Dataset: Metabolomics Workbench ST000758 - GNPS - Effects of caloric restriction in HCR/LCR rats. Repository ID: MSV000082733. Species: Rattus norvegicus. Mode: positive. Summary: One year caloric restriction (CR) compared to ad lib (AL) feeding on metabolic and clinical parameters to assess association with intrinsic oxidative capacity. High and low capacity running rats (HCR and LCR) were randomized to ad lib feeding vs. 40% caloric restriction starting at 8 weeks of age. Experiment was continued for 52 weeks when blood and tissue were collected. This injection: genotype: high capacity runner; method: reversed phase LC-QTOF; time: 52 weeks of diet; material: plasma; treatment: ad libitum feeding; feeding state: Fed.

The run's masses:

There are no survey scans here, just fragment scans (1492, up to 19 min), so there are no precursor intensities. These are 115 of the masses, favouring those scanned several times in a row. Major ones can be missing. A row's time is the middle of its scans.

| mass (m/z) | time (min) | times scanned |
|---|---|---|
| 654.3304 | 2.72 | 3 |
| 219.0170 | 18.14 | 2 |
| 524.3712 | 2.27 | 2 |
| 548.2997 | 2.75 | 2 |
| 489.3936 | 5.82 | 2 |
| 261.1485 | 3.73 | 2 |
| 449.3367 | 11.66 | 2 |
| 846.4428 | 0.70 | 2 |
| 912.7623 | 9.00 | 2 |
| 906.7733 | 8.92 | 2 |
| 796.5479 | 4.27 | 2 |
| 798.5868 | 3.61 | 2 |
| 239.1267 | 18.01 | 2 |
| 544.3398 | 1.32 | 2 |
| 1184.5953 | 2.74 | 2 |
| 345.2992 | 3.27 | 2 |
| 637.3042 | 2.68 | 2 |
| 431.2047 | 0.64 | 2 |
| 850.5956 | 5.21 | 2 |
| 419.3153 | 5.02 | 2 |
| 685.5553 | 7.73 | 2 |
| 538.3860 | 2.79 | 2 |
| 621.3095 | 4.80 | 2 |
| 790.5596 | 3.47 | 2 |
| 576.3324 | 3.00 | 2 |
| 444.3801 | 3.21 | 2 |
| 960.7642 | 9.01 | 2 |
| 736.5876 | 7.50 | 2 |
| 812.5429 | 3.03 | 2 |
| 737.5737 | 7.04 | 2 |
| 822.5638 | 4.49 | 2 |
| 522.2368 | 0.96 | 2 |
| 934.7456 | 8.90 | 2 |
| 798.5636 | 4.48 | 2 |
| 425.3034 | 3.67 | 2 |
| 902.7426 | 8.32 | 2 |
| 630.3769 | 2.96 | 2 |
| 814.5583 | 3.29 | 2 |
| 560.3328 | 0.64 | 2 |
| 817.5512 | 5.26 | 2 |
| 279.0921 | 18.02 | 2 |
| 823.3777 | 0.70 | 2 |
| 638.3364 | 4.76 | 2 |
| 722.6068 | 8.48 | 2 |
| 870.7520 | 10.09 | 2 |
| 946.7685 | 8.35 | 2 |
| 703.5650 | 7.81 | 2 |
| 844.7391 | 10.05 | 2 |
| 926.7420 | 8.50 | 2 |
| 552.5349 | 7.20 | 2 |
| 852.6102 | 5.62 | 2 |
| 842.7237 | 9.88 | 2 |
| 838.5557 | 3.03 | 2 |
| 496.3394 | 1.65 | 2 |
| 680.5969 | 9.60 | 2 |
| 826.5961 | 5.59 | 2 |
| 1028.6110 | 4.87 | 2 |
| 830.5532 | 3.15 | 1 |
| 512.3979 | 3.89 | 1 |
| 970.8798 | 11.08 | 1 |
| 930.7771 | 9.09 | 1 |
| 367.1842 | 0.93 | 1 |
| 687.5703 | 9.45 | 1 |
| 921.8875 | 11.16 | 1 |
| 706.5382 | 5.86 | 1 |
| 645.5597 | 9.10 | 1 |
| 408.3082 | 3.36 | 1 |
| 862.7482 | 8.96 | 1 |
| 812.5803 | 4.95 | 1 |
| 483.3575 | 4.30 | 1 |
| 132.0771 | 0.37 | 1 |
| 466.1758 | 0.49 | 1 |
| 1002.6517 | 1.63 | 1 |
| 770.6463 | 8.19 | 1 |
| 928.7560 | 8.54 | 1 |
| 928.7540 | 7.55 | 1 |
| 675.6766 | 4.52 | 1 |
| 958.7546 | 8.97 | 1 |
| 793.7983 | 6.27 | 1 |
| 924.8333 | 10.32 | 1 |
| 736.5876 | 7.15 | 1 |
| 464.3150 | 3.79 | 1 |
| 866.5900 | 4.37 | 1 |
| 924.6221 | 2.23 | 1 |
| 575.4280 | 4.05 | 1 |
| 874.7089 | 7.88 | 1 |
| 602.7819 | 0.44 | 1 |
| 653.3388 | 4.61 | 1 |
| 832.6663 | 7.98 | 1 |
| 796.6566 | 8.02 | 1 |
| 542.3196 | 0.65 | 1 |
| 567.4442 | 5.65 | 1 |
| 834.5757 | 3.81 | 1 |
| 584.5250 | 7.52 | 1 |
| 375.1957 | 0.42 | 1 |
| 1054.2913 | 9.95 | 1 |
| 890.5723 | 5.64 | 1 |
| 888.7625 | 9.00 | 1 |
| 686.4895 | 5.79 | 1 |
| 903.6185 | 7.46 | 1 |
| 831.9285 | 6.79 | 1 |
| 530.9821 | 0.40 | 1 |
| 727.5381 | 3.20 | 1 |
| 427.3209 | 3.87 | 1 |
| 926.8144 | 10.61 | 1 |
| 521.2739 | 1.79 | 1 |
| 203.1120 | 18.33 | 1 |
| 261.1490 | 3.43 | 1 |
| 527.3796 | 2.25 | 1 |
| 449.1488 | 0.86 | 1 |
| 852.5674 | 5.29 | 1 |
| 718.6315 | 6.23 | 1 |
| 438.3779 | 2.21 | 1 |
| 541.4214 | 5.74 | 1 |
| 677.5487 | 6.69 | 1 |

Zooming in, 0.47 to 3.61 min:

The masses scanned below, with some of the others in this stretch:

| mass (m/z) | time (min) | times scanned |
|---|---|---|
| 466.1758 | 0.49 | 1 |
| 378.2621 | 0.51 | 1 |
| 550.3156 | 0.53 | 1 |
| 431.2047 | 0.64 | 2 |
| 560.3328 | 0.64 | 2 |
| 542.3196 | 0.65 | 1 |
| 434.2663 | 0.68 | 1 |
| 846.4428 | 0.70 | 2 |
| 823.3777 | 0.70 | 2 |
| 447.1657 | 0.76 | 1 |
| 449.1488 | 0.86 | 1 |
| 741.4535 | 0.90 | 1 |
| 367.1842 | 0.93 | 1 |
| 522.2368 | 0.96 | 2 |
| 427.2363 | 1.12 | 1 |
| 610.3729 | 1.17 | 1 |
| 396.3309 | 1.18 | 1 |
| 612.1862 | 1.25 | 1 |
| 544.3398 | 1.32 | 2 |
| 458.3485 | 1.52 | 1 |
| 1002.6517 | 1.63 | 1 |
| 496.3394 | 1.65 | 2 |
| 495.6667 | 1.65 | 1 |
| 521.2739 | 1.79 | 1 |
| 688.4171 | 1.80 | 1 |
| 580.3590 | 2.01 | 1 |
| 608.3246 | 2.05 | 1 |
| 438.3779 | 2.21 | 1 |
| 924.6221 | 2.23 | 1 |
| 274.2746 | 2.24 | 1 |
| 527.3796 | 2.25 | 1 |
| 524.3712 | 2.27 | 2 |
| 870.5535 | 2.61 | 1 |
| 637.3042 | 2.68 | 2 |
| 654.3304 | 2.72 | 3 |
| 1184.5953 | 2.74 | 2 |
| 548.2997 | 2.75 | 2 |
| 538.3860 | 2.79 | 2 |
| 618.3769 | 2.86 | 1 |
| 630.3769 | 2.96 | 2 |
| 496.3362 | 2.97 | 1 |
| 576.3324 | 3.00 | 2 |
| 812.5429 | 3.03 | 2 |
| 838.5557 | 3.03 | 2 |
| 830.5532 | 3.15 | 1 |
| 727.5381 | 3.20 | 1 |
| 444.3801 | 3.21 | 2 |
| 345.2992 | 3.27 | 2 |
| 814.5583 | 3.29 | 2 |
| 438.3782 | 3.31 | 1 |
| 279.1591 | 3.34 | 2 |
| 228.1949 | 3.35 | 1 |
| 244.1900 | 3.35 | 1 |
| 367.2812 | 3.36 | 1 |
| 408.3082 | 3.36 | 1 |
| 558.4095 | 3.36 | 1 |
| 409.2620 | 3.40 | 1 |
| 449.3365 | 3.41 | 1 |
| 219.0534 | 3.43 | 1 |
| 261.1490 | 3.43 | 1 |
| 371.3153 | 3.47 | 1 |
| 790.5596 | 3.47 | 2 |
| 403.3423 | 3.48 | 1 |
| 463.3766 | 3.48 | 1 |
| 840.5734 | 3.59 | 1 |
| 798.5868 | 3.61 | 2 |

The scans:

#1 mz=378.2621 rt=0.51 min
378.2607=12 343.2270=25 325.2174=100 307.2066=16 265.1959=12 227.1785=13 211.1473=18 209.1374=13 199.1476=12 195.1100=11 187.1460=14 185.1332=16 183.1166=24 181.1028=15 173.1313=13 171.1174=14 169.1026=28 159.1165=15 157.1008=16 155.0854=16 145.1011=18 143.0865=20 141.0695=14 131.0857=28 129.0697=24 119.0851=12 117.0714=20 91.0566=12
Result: C22H32O4, [M+NH4]+: Iloprost or an isomer (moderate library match). CC#CCC(C)C(O)C=CC1C(O)CC2CC(=CCCCC(=O)O)CC21.
Peak formulas, by exact mass:
- 119.0851 C9H11+
- 129.0697 C10H9+
- 131.0857 C10H11+
- 141.0695 C11H9+
- 143.0865 C11H11+
- 145.1011 C11H13+
- 155.0854 C12H11+
- 157.1008 C12H13+
- 159.1165 C12H15+
- 171.1174 C13H15+
- 183.1166 C14H15+
- 185.1332 C14H17+
- 307.2066 C22H27O+
- 325.2174 C22H29O2+ (2 H2O + NH3 lost)
- 343.2270 C22H31O3+ (H2O + NH3 lost)
- 378.2607 precursor

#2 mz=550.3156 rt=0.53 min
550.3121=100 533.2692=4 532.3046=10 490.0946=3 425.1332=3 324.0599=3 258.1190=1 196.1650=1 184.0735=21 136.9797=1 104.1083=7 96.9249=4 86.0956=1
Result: Neutral losses: H2O to 532.3046. By mass alone: 86.0956 C5H12N+.

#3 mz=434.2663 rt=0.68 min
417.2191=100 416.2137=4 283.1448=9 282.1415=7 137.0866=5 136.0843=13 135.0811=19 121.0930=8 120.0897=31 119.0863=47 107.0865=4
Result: By mass alone: 135.0811 C9H11O+, 119.0863 C9H11+.

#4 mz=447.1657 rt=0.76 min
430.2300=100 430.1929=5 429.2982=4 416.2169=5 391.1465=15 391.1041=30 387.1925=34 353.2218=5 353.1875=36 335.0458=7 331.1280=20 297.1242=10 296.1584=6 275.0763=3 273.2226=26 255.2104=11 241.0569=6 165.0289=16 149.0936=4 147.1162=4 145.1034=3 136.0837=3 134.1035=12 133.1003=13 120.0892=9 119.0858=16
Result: Neutral losses: C4H8 to 391.1041. By mass alone: 119.0858 C9H11+.

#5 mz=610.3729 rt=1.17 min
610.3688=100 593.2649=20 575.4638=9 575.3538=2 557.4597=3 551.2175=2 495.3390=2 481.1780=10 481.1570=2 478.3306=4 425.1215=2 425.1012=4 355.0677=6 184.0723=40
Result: A weak lead: PC 21:1;O2, C29H56NO10P, [M+H]+.

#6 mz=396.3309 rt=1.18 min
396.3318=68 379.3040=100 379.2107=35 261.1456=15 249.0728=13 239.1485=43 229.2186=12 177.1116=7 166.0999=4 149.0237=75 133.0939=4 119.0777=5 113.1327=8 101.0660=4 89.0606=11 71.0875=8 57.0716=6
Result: Ion C20H46NO6+, likely [M+NH4]+ of C20H42O6; structure open. (p = 0.98).
Candidates for C20H42O6 [M+NH4]+, with the chance of each:
- 2-[2-[2-[2-(2-decoxyethoxy)ethoxy]ethoxy]ethoxy]ethanol, CCCCCCCCCCOCCOCCOCCOCCOCCO 0.38
- CCCCCCC(C)CCOCCOCCOCCOCCOCCO 0.10
- other 0.52
Peak formulas, by exact mass:
- 89.0606 C4H9O2+
- 113.1327 C8H17+
- 177.1116 C8H17O4+
- 239.1485 C10H23O6+
- 379.3040 C20H43O6+ (NH3 lost)
- 396.3318 precursor

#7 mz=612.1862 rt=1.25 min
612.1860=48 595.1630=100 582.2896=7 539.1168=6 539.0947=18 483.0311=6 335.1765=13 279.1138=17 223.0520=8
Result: Precursor ion composition C27H27FN7O9+; no structure assigned.
Peak formulas, by exact mass:
- 539.0947 C23H16FN6O9+ (C4H11N lost)
- 595.1630 C27H24FN6O9+ (NH3 lost)
- 612.1860 precursor

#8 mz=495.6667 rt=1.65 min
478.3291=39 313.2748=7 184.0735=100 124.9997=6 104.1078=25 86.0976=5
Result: By mass alone: 104.1078 C5H14NO+, 86.0976 C5H12N+.

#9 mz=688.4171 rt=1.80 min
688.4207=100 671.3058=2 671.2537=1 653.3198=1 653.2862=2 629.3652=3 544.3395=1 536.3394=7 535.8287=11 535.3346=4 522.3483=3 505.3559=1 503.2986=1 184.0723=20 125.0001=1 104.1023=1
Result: A weak lead: PS 29:3, C35H62NO10P, [M+H]+. (p = 0.52).
Peak formulas, by exact mass:
- 125.0001 C2H6O4P+
- 184.0723 C5H15NO4P+
- 503.2986 C22H48O10P+
- 536.3394 C33H46NO5+
- 544.3395 C28H51NO7P+
- 688.4207 precursor

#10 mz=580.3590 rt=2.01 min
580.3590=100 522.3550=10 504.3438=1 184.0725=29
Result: Tentative formulas, best first: C28H55NO9P+, score 0.29.

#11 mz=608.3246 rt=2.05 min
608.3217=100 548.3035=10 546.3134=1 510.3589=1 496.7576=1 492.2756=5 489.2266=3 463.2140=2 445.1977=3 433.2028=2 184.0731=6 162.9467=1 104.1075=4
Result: Neutral losses: C2H4O2 to 548.3035. By mass alone: 104.1075 C5H14NO+.

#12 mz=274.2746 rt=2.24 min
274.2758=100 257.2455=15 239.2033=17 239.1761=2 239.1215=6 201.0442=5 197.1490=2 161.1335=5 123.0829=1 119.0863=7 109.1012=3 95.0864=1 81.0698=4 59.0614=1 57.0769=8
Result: Ion formula probably C16H36NO2+. This scan alone may not settle the call.

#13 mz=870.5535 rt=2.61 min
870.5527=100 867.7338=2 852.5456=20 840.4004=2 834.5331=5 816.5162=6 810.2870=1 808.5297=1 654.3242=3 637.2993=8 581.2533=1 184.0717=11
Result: Neutral losses: H2O to 852.5456, 2 H2O to 834.5331.

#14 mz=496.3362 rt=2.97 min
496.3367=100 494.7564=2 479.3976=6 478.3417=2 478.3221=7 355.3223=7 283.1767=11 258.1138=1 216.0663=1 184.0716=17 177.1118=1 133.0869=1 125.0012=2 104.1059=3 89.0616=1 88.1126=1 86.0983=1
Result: The ion is best explained as C24H51NO7P+.
Peak formulas, by exact mass:
- 88.1126 C5H14N+
- 355.3223 C22H43O3+
- 496.3367 precursor

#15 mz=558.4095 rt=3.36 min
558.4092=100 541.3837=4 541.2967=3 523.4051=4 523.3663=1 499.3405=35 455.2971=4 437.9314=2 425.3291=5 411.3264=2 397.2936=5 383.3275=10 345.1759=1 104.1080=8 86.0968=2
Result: Neutral losses: NH3 to 541.3837. By mass alone: 104.1080 C5H14NO+. Tentative formulas, best first: C29H56N3O7+, score 0.35.

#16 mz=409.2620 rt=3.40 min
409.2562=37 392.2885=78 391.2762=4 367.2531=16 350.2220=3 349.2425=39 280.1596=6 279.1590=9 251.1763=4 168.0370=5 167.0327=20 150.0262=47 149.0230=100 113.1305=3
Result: Neutral losses: C2H2O to 367.2531, C2H4O2 to 349.2425.

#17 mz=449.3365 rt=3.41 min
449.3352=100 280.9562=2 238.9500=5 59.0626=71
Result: The ion is C26H45N2O4+. This ion alone may not settle the call.

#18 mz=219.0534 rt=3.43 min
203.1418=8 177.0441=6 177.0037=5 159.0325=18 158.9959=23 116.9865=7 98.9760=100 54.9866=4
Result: Likely metal adduct ion. (p = 0.60)

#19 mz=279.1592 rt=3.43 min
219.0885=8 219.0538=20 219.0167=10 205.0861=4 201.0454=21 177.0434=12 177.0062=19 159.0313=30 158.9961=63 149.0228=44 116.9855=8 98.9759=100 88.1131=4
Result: Likely calcium adduct ion: CaC10H27N2O4+. (p = 0.73)

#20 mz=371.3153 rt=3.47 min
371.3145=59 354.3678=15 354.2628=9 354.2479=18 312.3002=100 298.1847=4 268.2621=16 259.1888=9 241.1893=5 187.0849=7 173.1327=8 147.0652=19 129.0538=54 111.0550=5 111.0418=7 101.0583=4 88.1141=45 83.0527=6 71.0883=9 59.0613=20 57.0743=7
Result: Ion C22H43O4+, likely [M+H]+ of C22H42O4; structure open.

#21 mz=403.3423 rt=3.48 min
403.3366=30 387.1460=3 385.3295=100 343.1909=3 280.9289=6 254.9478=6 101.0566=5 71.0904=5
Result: Ion C23H47O5+, likely [M+H]+ of C23H46O5; structure open. This scan alone may not settle the call. (p = 0.85).
Candidates for C23H46O5 [M+H]+, with the chance of each:
- [3-hydroxy-2,2-bis(hydroxymethyl)propyl] octadecanoate, CCCCCCCCCCCCCCCCCC(=O)OCC(CO)(CO)CO 0.17
- [2-hydroxy-3-(2-hydroxyethoxy)propyl] octadecanoate, CCCCCCCCCCCCCCCCCC(=O)OCC(O)COCCO 0.04
- CC(C)CCCCCCCCCCCCCCC(=O)OCC(CO)(CO)CO 0.04
- other 0.75
Peak formulas, by exact mass:
- 385.3295 C23H45O4+ (H2O lost)

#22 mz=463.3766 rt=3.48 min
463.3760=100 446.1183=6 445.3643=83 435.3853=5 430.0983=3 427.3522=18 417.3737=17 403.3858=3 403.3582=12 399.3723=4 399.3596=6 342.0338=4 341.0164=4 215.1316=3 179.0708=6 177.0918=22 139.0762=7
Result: Ion formula probably C29H51O4+. This scan alone may not settle the call.

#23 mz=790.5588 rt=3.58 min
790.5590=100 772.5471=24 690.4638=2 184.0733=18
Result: Ion formula probably C42H81NO10P+. (p = 0.90).
Peak formulas, by exact mass:
- 184.0733 C5H15NO4P+
- 772.5471 C42H79NO9P+ (H2O lost)
- 790.5590 precursor

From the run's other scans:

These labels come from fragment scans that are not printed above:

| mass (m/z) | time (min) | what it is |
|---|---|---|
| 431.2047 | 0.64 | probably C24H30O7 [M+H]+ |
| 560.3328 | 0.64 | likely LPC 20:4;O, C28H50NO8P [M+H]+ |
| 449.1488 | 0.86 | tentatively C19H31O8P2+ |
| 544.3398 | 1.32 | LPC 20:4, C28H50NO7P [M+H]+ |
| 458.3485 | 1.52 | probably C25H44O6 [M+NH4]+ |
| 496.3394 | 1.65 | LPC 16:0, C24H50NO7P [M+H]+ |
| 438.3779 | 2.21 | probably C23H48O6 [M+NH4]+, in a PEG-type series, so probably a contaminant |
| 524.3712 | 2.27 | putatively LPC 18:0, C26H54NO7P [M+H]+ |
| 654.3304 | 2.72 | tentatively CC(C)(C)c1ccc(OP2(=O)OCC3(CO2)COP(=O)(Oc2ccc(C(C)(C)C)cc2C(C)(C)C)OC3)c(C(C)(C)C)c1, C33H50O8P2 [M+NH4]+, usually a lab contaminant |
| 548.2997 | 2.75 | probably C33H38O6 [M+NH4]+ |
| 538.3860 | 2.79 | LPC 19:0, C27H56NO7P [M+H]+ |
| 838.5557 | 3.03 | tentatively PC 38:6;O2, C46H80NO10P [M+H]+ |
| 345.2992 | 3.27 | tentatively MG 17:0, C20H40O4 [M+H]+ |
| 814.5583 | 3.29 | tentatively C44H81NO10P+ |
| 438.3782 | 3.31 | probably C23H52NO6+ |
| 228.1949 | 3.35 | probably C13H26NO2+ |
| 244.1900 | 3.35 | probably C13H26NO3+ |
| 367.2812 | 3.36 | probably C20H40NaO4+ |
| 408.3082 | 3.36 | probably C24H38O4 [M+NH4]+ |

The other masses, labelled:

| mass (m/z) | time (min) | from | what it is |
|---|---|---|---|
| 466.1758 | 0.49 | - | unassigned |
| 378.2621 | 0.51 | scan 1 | tentatively Iloprost or an isomer, C22H32O4 [M+NH4]+ |
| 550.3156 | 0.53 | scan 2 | unassigned |
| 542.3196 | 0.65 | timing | probably [M+H-H2O]+ of the molecule that gives 560.3328 (likely LPC 20:4;O) |
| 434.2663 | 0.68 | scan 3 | unassigned |
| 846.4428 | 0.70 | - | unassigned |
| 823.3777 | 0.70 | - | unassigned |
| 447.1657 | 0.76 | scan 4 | unassigned |
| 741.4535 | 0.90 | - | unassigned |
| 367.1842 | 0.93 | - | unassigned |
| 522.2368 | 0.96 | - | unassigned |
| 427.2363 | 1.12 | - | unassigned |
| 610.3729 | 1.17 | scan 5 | tentatively PC 21:1;O2, C29H56NO10P [M+H]+ |
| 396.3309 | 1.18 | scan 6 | probably C20H42O6 [M+NH4]+ |
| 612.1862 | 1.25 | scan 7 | C27H27FN7O9+ |
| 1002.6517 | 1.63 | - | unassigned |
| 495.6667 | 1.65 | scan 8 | unassigned |
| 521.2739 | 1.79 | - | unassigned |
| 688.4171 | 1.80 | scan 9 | tentatively PS 29:3, C35H62NO10P [M+H]+ |
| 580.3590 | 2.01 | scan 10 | unassigned |
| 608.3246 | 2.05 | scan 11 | unassigned |
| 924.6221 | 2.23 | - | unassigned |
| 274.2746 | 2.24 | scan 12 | tentatively C16H36NO2+ |
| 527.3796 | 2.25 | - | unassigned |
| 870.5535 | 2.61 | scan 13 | unassigned |
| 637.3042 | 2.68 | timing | probably [M+H]+ of the molecule that gives 654.3304 (C33H50O8P2), usually a lab contaminant |
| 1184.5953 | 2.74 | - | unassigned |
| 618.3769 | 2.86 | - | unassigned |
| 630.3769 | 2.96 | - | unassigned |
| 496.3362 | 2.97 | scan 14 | C24H51NO7P+ |
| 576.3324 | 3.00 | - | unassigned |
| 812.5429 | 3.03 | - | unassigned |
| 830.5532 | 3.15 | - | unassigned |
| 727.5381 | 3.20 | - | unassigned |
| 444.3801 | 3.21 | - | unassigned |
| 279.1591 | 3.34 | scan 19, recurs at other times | probably a calcium adduct ion (perhaps background, or a peak's tail) |
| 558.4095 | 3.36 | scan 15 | unassigned |
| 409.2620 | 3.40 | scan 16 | unassigned |
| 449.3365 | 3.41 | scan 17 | probably C26H45N2O4+ |
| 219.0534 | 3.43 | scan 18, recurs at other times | probably a metal adduct ion (perhaps background, or a peak's tail) |
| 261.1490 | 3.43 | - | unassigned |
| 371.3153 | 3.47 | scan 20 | probably C22H42O4 [M+H]+ |
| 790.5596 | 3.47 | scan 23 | tentatively C42H81NO10P+ |
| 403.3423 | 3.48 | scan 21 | probably C23H46O5 [M+H]+ |
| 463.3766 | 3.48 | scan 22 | tentatively C29H51O4+ |
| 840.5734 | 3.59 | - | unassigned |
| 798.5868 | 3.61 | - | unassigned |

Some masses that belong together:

- At 0.64 min, 2 masses probably come from one molecule, likely LPC 20:4;O (C28H50NO8P): 560.3328 [M+H]+ and 542.3196 [M+H-H2O]+.
- At 2.72 min, 2 masses probably come from one molecule, tentatively CC(C)(C)c1ccc(OP2(=O)OCC3(CO2)COP(=O)(Oc2ccc(C(C)(C)C)cc2C(C)(C)C)OC3)c(C(C)(C)C)c1 (C33H50O8P2), usually a lab contaminant: 654.3304 [M+NH4]+ and 637.3042 [M+H]+.